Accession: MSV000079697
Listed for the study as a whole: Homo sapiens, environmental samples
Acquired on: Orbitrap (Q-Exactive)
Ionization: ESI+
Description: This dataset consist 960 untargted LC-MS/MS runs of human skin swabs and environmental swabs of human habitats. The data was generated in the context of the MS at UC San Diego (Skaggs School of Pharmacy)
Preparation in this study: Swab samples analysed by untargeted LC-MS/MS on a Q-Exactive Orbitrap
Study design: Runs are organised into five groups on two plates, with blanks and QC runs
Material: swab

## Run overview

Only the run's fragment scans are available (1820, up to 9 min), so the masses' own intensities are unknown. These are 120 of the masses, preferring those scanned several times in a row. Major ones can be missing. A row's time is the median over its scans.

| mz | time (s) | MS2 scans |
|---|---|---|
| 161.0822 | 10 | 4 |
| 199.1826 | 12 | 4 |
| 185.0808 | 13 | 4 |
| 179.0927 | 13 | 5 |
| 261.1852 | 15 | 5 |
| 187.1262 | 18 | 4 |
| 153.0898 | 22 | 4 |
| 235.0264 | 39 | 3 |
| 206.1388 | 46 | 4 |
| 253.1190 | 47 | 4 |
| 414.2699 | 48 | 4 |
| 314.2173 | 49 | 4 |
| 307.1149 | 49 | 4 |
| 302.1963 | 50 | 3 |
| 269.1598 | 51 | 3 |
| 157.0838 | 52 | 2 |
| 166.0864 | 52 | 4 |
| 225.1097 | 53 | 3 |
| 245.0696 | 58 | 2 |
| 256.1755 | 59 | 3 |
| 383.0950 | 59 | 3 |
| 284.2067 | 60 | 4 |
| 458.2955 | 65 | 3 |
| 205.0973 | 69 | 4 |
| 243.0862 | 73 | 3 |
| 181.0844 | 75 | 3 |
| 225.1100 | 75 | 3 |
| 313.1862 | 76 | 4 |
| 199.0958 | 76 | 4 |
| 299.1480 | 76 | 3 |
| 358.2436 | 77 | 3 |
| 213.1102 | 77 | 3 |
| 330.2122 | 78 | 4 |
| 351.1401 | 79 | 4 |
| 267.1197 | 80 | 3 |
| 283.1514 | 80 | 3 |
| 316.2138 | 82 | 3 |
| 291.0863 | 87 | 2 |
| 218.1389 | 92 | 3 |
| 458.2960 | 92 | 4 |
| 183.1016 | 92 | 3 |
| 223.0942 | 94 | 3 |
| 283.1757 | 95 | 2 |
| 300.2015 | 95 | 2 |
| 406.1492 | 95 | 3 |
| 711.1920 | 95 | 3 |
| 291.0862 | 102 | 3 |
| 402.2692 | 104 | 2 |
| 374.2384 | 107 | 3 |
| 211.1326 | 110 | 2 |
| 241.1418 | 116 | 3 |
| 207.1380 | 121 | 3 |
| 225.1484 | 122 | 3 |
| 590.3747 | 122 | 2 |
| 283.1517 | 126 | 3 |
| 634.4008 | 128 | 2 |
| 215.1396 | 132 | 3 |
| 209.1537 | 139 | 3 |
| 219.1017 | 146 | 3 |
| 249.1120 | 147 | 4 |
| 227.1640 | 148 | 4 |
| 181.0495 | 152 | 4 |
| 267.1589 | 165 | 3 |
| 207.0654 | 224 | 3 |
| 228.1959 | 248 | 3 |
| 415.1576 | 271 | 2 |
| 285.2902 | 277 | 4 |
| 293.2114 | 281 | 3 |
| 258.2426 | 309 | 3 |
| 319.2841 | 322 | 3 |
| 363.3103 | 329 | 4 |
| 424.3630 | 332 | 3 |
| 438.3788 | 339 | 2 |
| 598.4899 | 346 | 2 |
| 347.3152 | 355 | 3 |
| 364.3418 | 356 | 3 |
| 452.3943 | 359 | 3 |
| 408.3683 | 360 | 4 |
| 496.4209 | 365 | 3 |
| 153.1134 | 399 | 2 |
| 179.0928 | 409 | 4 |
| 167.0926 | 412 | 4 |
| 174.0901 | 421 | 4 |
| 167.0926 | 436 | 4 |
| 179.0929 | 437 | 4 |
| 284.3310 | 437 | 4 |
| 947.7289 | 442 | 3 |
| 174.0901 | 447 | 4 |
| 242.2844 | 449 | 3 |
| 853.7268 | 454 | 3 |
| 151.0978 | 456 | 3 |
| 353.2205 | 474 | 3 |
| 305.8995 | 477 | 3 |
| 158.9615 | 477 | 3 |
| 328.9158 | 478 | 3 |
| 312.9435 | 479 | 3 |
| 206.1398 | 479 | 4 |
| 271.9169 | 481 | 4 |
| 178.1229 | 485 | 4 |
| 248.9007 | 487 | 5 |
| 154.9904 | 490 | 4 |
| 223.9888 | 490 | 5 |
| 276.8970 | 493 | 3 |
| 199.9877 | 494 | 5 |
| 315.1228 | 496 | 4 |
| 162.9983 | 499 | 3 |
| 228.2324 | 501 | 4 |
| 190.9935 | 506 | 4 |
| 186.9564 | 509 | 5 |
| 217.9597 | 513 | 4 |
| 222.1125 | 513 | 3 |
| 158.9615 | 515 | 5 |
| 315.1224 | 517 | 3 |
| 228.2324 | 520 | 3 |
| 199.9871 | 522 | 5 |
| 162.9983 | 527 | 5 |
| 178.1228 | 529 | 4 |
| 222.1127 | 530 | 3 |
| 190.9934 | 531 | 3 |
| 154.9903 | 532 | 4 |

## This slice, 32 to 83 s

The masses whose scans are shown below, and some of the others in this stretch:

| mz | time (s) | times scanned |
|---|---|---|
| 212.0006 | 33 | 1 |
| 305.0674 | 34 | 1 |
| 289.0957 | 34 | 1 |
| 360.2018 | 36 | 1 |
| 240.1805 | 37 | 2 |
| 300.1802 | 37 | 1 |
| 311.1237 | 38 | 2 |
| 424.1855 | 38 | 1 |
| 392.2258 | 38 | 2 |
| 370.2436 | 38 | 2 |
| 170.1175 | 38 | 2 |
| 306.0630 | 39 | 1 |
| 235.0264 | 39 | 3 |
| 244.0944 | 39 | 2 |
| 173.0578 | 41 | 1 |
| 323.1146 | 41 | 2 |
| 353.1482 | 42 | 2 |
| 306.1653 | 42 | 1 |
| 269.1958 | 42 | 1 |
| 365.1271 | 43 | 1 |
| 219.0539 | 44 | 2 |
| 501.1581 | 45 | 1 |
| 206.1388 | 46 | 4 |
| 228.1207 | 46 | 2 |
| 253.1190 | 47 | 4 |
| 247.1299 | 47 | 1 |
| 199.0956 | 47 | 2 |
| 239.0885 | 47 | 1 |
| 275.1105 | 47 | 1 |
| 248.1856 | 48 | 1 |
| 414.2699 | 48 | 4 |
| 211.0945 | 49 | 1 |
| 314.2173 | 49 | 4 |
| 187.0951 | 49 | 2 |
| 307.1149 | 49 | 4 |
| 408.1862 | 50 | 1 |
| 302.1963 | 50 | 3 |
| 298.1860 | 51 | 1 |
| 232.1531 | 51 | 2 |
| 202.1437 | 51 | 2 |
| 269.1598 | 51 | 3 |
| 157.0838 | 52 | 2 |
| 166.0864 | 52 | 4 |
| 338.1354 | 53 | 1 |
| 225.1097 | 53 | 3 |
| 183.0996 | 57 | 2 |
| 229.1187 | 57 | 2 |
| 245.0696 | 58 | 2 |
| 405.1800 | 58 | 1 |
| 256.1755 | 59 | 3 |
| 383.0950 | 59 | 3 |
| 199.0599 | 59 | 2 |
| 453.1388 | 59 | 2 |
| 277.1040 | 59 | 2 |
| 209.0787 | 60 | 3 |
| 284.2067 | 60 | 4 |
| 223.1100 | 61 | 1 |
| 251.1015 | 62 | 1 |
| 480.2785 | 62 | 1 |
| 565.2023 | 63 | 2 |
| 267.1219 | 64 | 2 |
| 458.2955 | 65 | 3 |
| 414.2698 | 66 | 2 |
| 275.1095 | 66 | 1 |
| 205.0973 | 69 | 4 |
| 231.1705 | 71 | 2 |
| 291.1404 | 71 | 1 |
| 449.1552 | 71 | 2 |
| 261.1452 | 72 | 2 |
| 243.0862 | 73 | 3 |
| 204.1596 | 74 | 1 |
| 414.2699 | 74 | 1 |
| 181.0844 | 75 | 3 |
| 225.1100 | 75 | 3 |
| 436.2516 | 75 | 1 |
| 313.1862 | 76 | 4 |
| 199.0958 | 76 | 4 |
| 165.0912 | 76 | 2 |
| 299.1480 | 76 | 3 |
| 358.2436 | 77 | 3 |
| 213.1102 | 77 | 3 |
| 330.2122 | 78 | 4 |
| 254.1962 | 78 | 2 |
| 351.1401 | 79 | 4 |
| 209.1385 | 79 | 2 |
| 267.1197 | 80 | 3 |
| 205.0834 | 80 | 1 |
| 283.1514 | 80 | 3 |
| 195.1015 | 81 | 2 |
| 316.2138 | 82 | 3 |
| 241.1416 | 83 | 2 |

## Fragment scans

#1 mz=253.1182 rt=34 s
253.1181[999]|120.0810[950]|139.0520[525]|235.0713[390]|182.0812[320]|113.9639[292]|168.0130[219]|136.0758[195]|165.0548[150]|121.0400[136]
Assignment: Ion C12H17N2O4+, likely [M+H]+ of C12H16N2O4; structure open.

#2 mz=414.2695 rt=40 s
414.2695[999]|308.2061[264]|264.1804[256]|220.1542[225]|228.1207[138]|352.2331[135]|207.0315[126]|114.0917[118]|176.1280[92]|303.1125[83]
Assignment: Ion C18H40NO9+, likely [M+H]+ of C18H39NO9; structure open. This scan alone may not settle the call. Confidence 0.77.
Peak assignments:
  m/z 414.2695 precursor
  m/z 352.2331 C16H34NO7+ (C2H6O2 lost)
  m/z 308.2061 C14H30NO6+
  m/z 264.1804 C12H26NO5+
  m/z 220.1542 C10H22NO4+
  m/z 176.1280 C8H18NO3+
  m/z 114.0917 C6H12NO+
Structure candidates for C18H39NO9 [M+H]+, most likely first:
  0.14 OCCOCCOCCNCCOCCOCCOCCOCCOCCO
  0.08 OCCOCCOCCN(CCOCCOCCO)CCOCCOCCO
  0.78 something else

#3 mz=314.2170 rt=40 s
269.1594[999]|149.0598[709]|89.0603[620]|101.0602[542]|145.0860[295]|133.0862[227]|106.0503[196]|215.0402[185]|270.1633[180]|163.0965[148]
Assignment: Ion formula probably C13H32NO7+. Confidence 0.70.
Peak assignments:
  m/z 269.1594 C11H25O7+ (C2H7N lost)
  m/z 163.0965 C7H15O4+
  m/z 149.0598 C9H9O2+
  m/z 145.0860 C7H13O3+
  m/z 101.0602 C5H9O2+
  m/z 89.0603 C4H9O2+

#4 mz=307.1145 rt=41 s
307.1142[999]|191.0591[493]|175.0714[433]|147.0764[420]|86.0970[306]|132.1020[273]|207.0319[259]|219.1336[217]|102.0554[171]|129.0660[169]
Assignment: Fragments with one fitting formula: 147.0764 C5H11N2O3+, 132.1020 C6H14NO2+, 129.0660 C5H9N2O2+, 102.0554 C4H8NO2+, 86.0970 C5H12N+. Commonly read as 86.0970 (leucine or isoleucine immonium), though other structures fit. Formula: undetermined. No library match.

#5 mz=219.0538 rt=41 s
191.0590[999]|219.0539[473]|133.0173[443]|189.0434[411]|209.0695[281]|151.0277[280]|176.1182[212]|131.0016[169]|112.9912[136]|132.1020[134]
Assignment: Likely iron adduct ion: FeC5H15N4O2+. This scan alone may not settle the call. Confidence 0.87.

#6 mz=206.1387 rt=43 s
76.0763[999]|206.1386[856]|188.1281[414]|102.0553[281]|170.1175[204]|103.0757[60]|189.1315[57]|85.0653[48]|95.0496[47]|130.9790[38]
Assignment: Dexpanthenol, C9H19NO4, [M+H]+, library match (level 2). SMILES CC(C)(CO)C(O)C(=O)NCCCO. Compound class: Lipids and lipid-like molecules / Fatty Acyls.
Peak assignments:
  m/z 206.1386 precursor
  m/z 188.1281 C9H18NO3+ (H2O lost)
  m/z 170.1175 C9H16NO2+ (2 H2O lost)
  m/z 103.0757 C5H11O2+ (*C(O)C(C)(C)CO)
  m/z 102.0553 C4H8NO2+ (*C(=O)NCCCO)
  m/z 95.0496 C6H7O+
  m/z 85.0653 C5H9O+
  m/z 76.0763 C3H10NO+

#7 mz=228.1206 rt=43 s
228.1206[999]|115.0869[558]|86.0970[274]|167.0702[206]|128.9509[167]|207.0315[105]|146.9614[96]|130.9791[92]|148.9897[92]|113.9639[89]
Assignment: Elutes with scan 6, and together they fit one molecule, C9H19NO4, as [M+H]+ there and [M+Na]+ here. The ion is then C9H19NNaO4+.

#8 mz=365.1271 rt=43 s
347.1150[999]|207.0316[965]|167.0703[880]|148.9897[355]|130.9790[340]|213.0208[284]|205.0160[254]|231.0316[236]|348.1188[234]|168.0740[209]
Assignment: Ion formula probably C18H22ClN2O4+. Confidence 0.51.
Peak assignments:
  m/z 347.1150 C18H20ClN2O3+ (H2O lost)
  m/z 231.0316 C12H8ClN2O+
  m/z 207.0316 C10H8ClN2O+
  m/z 205.0160 C10H6ClN2O+
  m/z 167.0703 C9H11O3+

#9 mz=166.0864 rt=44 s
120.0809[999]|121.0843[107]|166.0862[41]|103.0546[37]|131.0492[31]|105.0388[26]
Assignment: Composition C9H12NO2+; not identified further. Confidence 1.00. Class: Carboxylic acids and derivatives.
Peak assignments:
  m/z 166.0862 precursor
  m/z 120.0809 C8H10N+ (CH2O2 lost)

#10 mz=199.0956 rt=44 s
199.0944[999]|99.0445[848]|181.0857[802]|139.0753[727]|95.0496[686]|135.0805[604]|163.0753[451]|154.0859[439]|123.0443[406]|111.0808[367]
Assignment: Mass differences fit H2O to 181.0857, 2 H2O to 163.0753, C2H4O2 to 139.0753, CH2O2 + H2O to 135.0805. Fragments with one fitting formula: 135.0805 C9H11O+, 123.0443 C7H7O2+, 111.0808 C7H11O+, 99.0445 C5H7O2+, 95.0496 C6H7O+. Formula: undetermined. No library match.

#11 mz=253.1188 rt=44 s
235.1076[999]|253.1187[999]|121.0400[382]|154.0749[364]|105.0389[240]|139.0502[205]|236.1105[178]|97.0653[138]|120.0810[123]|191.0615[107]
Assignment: Ion C12H17N2O4+, likely [M+H]+ of C12H16N2O4; structure open. This scan alone may not settle the call. Confidence 0.89.
Peak assignments:
  m/z 253.1187 precursor
  m/z 235.1076 C12H15N2O3+ (H2O lost)
  m/z 154.0749 C7H10N2O2+•
  m/z 139.0502 C6H7N2O2+
  m/z 121.0400 C6H5N2O+
  m/z 120.0810 C8H10N+
  m/z 97.0653 C6H9O+

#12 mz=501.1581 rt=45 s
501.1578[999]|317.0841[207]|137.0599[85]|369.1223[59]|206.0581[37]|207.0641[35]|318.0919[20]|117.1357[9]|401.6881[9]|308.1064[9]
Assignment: Tentatively COc1cc(OC)c(OC2OC(COC3OCC(O)(CO)C3O)C(O)C(O)C2O)c(OC)c1 or a related isomer (C20H30O13, [M+Na]+). Confidence 0.51. Class: Organooxygen compounds.
Peak assignments:
  m/z 501.1578 precursor
  m/z 317.0841 C11H18NaO9+
  m/z 207.0641 C9H12NaO4+
  m/z 206.0581 C11H10O4+•
  m/z 137.0599 C8H9O2+

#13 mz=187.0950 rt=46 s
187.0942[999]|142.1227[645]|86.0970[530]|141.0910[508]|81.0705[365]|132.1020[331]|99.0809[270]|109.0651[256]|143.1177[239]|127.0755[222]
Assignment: Mass differences fit CH2O2 to 141.0910. Fragments with one fitting formula: 127.0755 C7H11O2+, 109.0651 C7H9O+, 99.0809 C6H11O+. Formula: undetermined. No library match.

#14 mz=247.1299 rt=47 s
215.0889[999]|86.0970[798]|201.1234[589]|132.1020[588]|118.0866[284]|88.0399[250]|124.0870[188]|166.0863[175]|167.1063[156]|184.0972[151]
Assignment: Composition C10H19N2O5+; not identified further. Confidence 1.00. Class: Carboxylic acids and derivatives.
Peak assignments:
  m/z 201.1234 C9H17N2O3+ (CH2O2 lost)
  m/z 184.0972 C9H14NO3+ (CH5NO2 lost)
  m/z 166.0863 C9H12NO2+
  m/z 132.1020 C6H14NO2+
  m/z 118.0866 C5H12NO2+
  m/z 88.0399 C3H6NO2+
  m/z 86.0970 C5H12N+

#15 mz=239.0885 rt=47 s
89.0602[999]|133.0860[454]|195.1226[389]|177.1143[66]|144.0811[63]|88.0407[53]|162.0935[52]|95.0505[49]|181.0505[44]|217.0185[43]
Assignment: Fragments with one fitting formula: 89.0602 C4H9O2+. Commonly read as 89.0602 (polyethylene glycol unit), though other structures fit. Formula: undetermined. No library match.

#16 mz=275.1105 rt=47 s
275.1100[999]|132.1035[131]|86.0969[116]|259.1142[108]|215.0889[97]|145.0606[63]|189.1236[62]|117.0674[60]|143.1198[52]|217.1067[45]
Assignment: Mass differences fit C2H4O2 to 215.0889. Fragments with one fitting formula: 145.0606 C5H9N2O3+, 86.0969 C5H12N+. Commonly read as 86.0969 (leucine or isoleucine immonium), though other structures fit. Formula: undetermined. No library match.

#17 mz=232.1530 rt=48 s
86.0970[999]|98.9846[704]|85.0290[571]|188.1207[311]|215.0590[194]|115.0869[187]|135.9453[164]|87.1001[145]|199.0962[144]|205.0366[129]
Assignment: Fragments with one fitting formula: 86.0970 C5H12N+, 85.0290 C4H5O2+. Commonly read as 86.0970 (leucine or isoleucine immonium), though other structures fit. Formula: undetermined. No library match.

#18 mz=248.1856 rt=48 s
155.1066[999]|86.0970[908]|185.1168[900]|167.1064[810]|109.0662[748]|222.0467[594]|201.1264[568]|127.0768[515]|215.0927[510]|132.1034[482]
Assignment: Ion formula probably C12H26NO4+.

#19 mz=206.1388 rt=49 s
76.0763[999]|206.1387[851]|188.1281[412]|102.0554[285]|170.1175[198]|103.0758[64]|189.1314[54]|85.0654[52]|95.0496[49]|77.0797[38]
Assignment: C9H19NO4, seen as [M+H]+. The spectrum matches Dexpanthenol, CC(C)(CO)C(O)C(=O)NCCCO (MSI level 2). Class: Fatty Acyls.
Peak assignments:
  m/z 206.1387 precursor
  m/z 188.1281 C9H18NO3+ (H2O lost)
  m/z 170.1175 C9H16NO2+ (2 H2O lost)
  m/z 103.0758 C5H11O2+ (*C(O)C(C)(C)CO)
  m/z 102.0554 C4H8NO2+ (*C(=O)NCCCO)
  m/z 95.0496 C6H7O+
  m/z 85.0654 C5H9O+
  m/z 76.0763 C3H10NO+

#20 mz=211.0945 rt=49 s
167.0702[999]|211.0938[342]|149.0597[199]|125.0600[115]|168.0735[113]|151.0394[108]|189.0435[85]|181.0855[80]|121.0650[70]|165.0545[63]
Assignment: Ion formula probably C9H16NaO4+. This scan alone may not settle the call.

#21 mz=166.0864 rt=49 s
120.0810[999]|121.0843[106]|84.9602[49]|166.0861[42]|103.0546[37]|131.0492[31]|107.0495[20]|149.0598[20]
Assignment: Composition C9H12NO2+; not identified further. Confidence 1.00.
Peak assignments:
  m/z 166.0861 precursor
  m/z 120.0810 C8H10N+ (CH2O2 lost)

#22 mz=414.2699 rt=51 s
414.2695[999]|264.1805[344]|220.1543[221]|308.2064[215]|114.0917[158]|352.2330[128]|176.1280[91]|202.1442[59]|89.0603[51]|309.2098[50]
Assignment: Ion C18H40NO9+, likely [M+H]+ of C18H39NO9; structure open. This scan alone may not settle the call. Confidence 0.75.
Peak assignments:
  m/z 414.2695 precursor
  m/z 352.2330 C16H34NO7+ (C2H6O2 lost)
  m/z 308.2064 C14H30NO6+
  m/z 264.1805 C12H26NO5+
  m/z 220.1543 C10H22NO4+
  m/z 202.1442 C10H20NO3+
  m/z 176.1280 C8H18NO3+
  m/z 114.0917 C6H12NO+
  m/z 89.0603 C4H9O2+
Structure candidates for C18H39NO9 [M+H]+, most likely first:
  0.14 OCCOCCOCCNCCOCCOCCOCCOCCOCCO
  0.08 OCCOCCOCCN(CCOCCOCCO)CCOCCOCCO
  0.78 something else

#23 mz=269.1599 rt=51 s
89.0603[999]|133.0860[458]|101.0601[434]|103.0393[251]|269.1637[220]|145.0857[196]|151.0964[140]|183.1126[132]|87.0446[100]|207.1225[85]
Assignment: Ion C11H25O7+, likely [M+H]+ of C11H24O7; structure open. Confidence 0.96.
Peak assignments:
  m/z 207.1225 C9H19O5+ (C2H6O2 lost)
  m/z 151.0964 C6H15O4+
  m/z 145.0857 C7H13O3+
  m/z 103.0393 C4H7O3+
  m/z 101.0601 C5H9O2+
  m/z 89.0603 C4H9O2+
  m/z 87.0446 C4H7O2+

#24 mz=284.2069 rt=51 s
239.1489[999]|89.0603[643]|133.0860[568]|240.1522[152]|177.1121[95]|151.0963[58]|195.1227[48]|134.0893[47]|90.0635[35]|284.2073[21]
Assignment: Tentatively 3,6,9,12,15-Pentaoxaheptadecan-1-ol, CCOCCOCCOCCOCCOCCO (C12H26O6, [M+NH4]+). Confidence 0.55. Class: Organooxygen compounds.
Peak assignments:
  m/z 284.2073 precursor
  m/z 239.1489 C10H23O6+ (C2H7N lost)
  m/z 195.1227 C8H19O5+ (C4H11NO lost)
  m/z 151.0963 C6H15O4+
  m/z 89.0603 C4H9O2+
Structure candidates for C12H26O6 [M+NH4]+, most likely first:
  0.55 3,6,9,12,15-Pentaoxaheptadecan-1-ol, CCOCCOCCOCCOCCOCCO
  0.45 something else

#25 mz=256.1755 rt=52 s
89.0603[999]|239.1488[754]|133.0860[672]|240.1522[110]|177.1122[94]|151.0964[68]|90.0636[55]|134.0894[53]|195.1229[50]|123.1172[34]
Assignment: pentaethylene glycol, OCCOCCOCCOCCOCCO; C10H22O6, [M+NH4]+. No standard was run. Confidence 0.90. Class: Organooxygen compounds.
Peak assignments:
  m/z 239.1488 C10H23O6+ (NH3 lost)
  m/z 195.1229 C8H19O5+ (*OCCOCCOCCOCCO)
  m/z 177.1122 C8H17O4+ (*CCOCCOCCOCCO)
  m/z 151.0964 C6H15O4+ (*OCCOCCOCCO)
  m/z 89.0603 C4H9O2+ (*CCOCCO)
Structure candidates for C10H22O6 [M+NH4]+, most likely first:
  0.90 pentaethylene glycol, OCCOCCOCCOCCOCCO
  0.10 something else

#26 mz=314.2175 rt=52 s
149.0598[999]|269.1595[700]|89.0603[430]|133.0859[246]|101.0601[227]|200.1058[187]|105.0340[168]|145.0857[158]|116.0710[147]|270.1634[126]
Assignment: Ion formula probably C13H32NO7+. Confidence 0.70.
Peak assignments:
  m/z 269.1595 C11H25O7+ (C2H7N lost)
  m/z 149.0598 C9H9O2+
  m/z 145.0857 C7H13O3+
  m/z 105.0340 C7H5O+
  m/z 101.0601 C5H9O2+
  m/z 89.0603 C4H9O2+

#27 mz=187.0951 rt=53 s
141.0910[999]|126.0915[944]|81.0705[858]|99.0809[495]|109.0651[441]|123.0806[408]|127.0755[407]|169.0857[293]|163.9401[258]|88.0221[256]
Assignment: Mass differences fit H2O to 169.0857, CH2O2 to 141.0910. Fragments with one fitting formula: 127.0755 C7H11O2+, 126.0915 C7H12NO+, 123.0806 C8H11O+, 109.0651 C7H9O+, 99.0809 C6H11O+, 81.0705 C6H9+. Formula: undetermined. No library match.

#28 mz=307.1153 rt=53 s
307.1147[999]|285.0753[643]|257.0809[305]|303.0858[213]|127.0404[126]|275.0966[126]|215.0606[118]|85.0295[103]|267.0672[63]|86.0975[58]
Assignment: Comes out with scan 23, and the two masses fit one molecule, C11H24O7, as [M+H]+ there and [M+K]+ here. So this ion is probably C11H24KO7+.

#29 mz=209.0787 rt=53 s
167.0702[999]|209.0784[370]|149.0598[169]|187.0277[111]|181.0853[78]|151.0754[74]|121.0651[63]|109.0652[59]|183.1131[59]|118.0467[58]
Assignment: Ion formula probably C9H14NaO4+. This scan alone may not settle the call. Confidence 0.72.
Peak assignments:
  m/z 209.0784 precursor
  m/z 167.0702 C9H11O3+
  m/z 151.0754 C9H11O2+
  m/z 149.0598 C9H9O2+
  m/z 121.0651 C8H9O+
  m/z 109.0652 C7H9O+

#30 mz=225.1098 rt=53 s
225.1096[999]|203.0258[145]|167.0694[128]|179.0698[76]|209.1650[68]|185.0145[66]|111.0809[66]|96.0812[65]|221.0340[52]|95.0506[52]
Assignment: Fragments with one fitting formula: 111.0809 C7H11O+, 96.0812 C6H10N+. Formula: undetermined. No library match.

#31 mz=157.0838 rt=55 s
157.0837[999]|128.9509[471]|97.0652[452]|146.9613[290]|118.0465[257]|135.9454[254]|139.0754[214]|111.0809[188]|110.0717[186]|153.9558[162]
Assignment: Ion formula probably C6H14NaO3+. This spectrum alone may not be enough to confirm it.

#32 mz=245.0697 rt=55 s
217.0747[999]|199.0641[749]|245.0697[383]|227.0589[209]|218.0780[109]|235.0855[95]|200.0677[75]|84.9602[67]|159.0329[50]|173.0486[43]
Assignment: Likely metal adduct ion. Confidence 0.85.

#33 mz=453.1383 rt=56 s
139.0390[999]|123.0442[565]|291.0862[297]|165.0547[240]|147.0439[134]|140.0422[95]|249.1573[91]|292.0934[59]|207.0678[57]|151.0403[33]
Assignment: Tentatively Catechin 7-O-glucopyranoside, OCC1OC(Oc2cc(O)c3c(c2)OC(c2ccc(O)c(O)c2)C(O)C3)C(O)C(O)C1O or a related isomer (C21H24O11, [M+H]+). Confidence 0.50. Class: Flavonoids.
Peak assignments:
  m/z 291.0862 C15H15O6+
  m/z 165.0547 C9H9O3+
  m/z 147.0439 C9H7O2+
  m/z 139.0390 C7H7O3+
  m/z 123.0442 C7H7O2+

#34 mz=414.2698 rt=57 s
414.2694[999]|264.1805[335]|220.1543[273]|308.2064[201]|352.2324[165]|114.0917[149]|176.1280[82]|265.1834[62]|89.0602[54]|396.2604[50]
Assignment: Ion C18H40NO9+, likely [M+H]+ of C18H39NO9; structure open. Confidence 0.78.
Peak assignments:
  m/z 414.2694 precursor
  m/z 396.2604 C18H38NO8+ (H2O lost)
  m/z 352.2324 C16H34NO7+ (C2H6O2 lost)
  m/z 308.2064 C14H30NO6+
  m/z 264.1805 C12H26NO5+
  m/z 220.1543 C10H22NO4+
  m/z 176.1280 C8H18NO3+
  m/z 114.0917 C6H12NO+
  m/z 89.0602 C4H9O2+
Structure candidates for C18H39NO9 [M+H]+, most likely first:
  0.19 OCCOCCOCCNCCOCCOCCOCCOCCOCCO
  0.11 OCCOCCOCCN(CCOCCOCCO)CCOCCOCCO
  0.03 OCCOCCOCCOCCOCCN(CCOCCO)CCOCCO (in silico)
  0.67 something else

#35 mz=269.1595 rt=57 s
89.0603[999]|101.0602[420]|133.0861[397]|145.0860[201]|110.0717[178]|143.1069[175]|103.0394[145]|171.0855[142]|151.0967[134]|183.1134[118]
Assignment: Ion C11H25O7+, likely [M+H]+ of C11H24O7; structure open. Confidence 0.97.
Peak assignments:
  m/z 151.0967 C6H15O4+
  m/z 145.0860 C7H13O3+
  m/z 143.1069 C8H15O2+
  m/z 103.0394 C4H7O3+
  m/z 101.0602 C5H9O2+
  m/z 89.0603 C4H9O2+

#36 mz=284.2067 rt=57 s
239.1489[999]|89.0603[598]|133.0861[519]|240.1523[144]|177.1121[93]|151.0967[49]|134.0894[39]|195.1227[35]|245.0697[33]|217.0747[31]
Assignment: Tentatively 3,6,9,12,15-Pentaoxaheptadecan-1-ol, CCOCCOCCOCCOCCOCCO (C12H26O6, [M+NH4]+). Confidence 0.55. Class: Organooxygen compounds.
Peak assignments:
  m/z 239.1489 C10H23O6+ (C2H7N lost)
  m/z 151.0967 C6H15O4+
  m/z 89.0603 C4H9O2+
Structure candidates for C12H26O6 [M+NH4]+, most likely first:
  0.55 3,6,9,12,15-Pentaoxaheptadecan-1-ol, CCOCCOCCOCCOCCOCCO
  0.45 something else

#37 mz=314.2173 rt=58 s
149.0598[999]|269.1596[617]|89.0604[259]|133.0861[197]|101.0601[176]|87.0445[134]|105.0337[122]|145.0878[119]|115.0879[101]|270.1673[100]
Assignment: Ion formula probably C13H32NO7+. Confidence 0.70.
Peak assignments:
  m/z 269.1596 C11H25O7+ (C2H7N lost)
  m/z 149.0598 C9H9O2+
  m/z 105.0337 C7H5O+
  m/z 101.0601 C5H9O2+
  m/z 89.0604 C4H9O2+
  m/z 87.0445 C4H7O2+

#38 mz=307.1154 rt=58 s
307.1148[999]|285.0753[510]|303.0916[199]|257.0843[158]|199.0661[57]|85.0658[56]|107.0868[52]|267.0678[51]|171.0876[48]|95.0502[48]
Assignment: Appears at about the same time as scan 23, and together they fit one molecule, C11H24O7, as [M+H]+ there and [M+K]+ here. So this ion is probably C11H24KO7+.

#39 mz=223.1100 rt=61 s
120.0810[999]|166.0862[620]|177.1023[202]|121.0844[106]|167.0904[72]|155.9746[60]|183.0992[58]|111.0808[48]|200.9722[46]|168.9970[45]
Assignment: Tentatively Glycyl-phenylalanine, NCC(=O)NC(Cc1ccccc1)C(=O)O or a related isomer (C11H14N2O3, [M+H]+). Confidence 0.52.
Peak assignments:
  m/z 177.1023 C10H13N2O+ (CH2O2 lost)
  m/z 166.0862 C9H12NO2+ (C2H3NO lost)
  m/z 120.0810 C8H10N+
  m/z 111.0808 C7H11O+
Structure candidates for C11H14N2O3 [M+H]+, most likely first:
  0.11 Glycyl-phenylalanine, NCC(=O)NC(Cc1ccccc1)C(=O)O
  0.89 something else

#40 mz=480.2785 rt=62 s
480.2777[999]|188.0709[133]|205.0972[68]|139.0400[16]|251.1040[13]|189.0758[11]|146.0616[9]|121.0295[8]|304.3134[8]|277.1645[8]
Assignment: Ion C20H43NNaO10+, likely [M+Na]+ of C20H43NO10; structure open. Another ion of the same compound would help confirm this. Confidence 0.75.
Peak assignments:
  m/z 480.2777 precursor
  m/z 277.1645 C13H25O6+
  m/z 188.0709 C11H10NO2+
  m/z 139.0400 C7H7O3+
  m/z 121.0295 C7H5O2+

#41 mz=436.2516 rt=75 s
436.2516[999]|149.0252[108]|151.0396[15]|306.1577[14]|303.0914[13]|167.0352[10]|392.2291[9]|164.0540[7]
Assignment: Ion formula probably C18H39NNaO9+. Another ion of the same compound would help confirm this.

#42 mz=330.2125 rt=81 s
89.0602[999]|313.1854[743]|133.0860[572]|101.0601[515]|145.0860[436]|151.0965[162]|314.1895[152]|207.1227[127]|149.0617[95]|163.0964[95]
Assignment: Ion C13H32NO8+, likely [M+NH4]+ of C13H28O8; structure open. Confidence 0.99. Class: Glycerolipids.
Peak assignments:
  m/z 313.1854 C13H29O8+ (NH3 lost)
  m/z 163.0964 C7H15O4+
  m/z 151.0965 C6H15O4+
  m/z 145.0860 C7H13O3+
  m/z 101.0601 C5H9O2+
  m/z 89.0602 C4H9O2+
Structure candidates for C13H28O8 [M+NH4]+, most likely first:
  0.07 OCCOCCOCCOCC(O)COCCOCCO (in silico)
  0.04 OCCOCCOCCOCCOCC(O)COCCO (in silico)
  0.03 pentaerythritol ethoxylate (3/4 EO/OH), OCCOCC(COCCO)(COCCO)COCCO
  0.86 something else

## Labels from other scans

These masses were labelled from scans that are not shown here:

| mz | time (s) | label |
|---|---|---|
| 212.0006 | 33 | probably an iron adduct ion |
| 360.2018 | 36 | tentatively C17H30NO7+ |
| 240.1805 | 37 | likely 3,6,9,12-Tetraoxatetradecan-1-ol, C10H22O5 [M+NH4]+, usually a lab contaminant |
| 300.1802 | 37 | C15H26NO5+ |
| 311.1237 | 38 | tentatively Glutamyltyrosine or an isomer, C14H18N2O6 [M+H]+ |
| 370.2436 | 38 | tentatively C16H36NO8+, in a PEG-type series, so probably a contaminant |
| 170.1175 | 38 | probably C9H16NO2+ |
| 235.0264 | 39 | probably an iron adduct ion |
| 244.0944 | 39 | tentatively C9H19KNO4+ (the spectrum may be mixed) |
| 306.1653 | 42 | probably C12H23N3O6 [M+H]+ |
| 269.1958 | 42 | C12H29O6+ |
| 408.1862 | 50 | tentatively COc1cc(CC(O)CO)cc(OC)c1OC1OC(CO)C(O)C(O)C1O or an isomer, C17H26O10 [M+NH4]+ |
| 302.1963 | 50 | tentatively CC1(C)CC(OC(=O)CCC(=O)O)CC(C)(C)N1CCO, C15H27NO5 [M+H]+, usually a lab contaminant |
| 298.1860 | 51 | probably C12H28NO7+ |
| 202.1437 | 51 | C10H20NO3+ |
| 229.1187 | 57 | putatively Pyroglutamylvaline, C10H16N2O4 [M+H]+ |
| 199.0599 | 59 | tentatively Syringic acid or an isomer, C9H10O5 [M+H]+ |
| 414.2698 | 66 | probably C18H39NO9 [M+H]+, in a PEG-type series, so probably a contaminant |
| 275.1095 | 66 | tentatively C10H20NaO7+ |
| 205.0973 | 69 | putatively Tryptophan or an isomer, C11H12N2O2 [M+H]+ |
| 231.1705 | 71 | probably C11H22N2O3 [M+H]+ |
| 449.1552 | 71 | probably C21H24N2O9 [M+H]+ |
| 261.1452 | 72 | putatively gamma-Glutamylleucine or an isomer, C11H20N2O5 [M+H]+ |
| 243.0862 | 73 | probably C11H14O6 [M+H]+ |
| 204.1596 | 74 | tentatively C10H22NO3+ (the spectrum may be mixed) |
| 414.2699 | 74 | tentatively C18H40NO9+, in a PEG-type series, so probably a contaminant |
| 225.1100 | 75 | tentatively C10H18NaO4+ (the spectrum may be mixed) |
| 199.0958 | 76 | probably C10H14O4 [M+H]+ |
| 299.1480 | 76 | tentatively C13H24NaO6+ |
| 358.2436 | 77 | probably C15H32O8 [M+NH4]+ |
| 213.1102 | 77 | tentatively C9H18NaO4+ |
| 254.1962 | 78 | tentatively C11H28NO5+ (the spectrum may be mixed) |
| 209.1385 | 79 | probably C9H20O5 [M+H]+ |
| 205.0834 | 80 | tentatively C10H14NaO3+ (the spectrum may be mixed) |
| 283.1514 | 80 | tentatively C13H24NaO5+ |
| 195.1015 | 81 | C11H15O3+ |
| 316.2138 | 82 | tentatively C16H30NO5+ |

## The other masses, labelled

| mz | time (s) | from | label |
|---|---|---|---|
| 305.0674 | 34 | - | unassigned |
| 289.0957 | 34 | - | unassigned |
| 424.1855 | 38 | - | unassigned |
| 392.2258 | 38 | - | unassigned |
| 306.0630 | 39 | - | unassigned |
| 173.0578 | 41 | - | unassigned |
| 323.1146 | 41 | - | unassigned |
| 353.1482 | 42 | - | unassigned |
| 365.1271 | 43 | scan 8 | tentatively C18H22ClN2O4+ |
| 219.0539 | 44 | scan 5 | probably an iron adduct ion |
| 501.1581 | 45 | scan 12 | tentatively COc1cc(OC)c(OC2OC(COC3OCC(O)(CO)C3O)C(O)C(O)C2O)c(OC)c1 or an isomer, C20H30O13 [M+Na]+ |
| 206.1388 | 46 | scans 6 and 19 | putatively Dexpanthenol, C9H19NO4 [M+H]+ |
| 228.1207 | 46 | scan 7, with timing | probably [M+Na]+ of the molecule that gives 206.1388 (putatively Dexpanthenol) |
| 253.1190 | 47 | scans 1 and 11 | probably C12H16N2O4 [M+H]+ |
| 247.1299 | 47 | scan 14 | C10H19N2O5+ |
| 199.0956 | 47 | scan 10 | unassigned |
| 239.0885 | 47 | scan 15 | unassigned |
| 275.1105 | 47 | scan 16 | unassigned |
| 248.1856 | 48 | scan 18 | tentatively C12H26NO4+ |
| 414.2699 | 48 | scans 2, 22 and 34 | probably C18H39NO9 [M+H]+, in a PEG-type series, so probably a contaminant |
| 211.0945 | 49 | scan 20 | tentatively C9H16NaO4+ |
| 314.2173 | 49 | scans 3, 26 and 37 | tentatively C13H32NO7+ |
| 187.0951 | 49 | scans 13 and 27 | unassigned |
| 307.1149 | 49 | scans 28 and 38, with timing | probably [M+K]+ of the molecule that gives 269.1598 (C11H24O7) |
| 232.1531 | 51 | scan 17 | unassigned |
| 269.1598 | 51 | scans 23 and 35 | probably C11H24O7 [M+H]+ |
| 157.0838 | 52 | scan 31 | tentatively C6H14NaO3+ |
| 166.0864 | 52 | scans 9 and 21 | C9H12NO2+ |
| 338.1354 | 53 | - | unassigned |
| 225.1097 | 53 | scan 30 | unassigned |
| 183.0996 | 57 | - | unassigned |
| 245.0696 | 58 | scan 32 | probably a metal adduct ion |
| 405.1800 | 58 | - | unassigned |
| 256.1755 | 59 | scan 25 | pentaethylene glycol, C10H22O6 [M+NH4]+, usually a lab contaminant |
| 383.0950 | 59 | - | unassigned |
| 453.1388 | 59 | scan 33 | tentatively Catechin 7-O-glucopyranoside or an isomer, C21H24O11 [M+H]+ |
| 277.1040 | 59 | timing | probably [M+K]+ of the molecule that gives 256.1755 (pentaethylene glycol), usually a lab contaminant |
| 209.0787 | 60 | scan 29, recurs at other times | tentatively C9H14NaO4+ (perhaps background, or a peak's tail) |
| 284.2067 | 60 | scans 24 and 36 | tentatively 3,6,9,12,15-Pentaoxaheptadecan-1-ol, C12H26O6 [M+NH4]+, usually a lab contaminant |
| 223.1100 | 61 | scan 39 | tentatively Glycyl-phenylalanine or an isomer, C11H14N2O3 [M+H]+ |
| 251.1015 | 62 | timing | probably [M+Na]+ of the molecule that gives 229.1187 (putatively Pyroglutamylvaline) |
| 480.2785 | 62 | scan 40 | probably C20H43NO10 [M+Na]+ |
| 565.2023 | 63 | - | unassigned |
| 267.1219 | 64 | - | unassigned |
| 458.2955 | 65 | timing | probably [M+H]+ of the molecule that gives 480.2785 (C20H43NO10) |
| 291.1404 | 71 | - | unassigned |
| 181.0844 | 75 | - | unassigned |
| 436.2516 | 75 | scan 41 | tentatively C18H39NNaO9+ |
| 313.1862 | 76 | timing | probably [M+H]+ of the molecule that gives 330.2122 (C13H28O8) |
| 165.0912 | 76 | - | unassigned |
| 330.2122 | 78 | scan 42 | probably C13H28O8 [M+NH4]+ |
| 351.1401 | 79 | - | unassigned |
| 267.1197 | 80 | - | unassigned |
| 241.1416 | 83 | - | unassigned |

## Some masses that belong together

- At 46 s, 2 masses probably come from one molecule, putatively Dexpanthenol (C9H19NO4): 206.1388 [M+H]+ and 228.1207 [M+Na]+.
- At 51 s, 2 masses probably come from one molecule, C11H24O7: 269.1598 [M+H]+ and 307.1149 [M+K]+.
- At 57 s, 2 masses probably come from one molecule, putatively Pyroglutamylvaline (C10H16N2O4): 229.1187 [M+H]+ and 251.1015 [M+Na]+.
- At 59 s, 2 masses probably come from one molecule, pentaethylene glycol (C10H22O6), usually a lab contaminant: 256.1755 [M+NH4]+ and 277.1040 [M+K]+.
- At 62 s, 2 masses probably come from one molecule, C20H43NO10: 480.2785 [M+Na]+ and 458.2955 [M+H]+.
- At 78 s, 2 masses probably come from one molecule, C13H28O8: 330.2122 [M+NH4]+ and 313.1862 [M+H]+.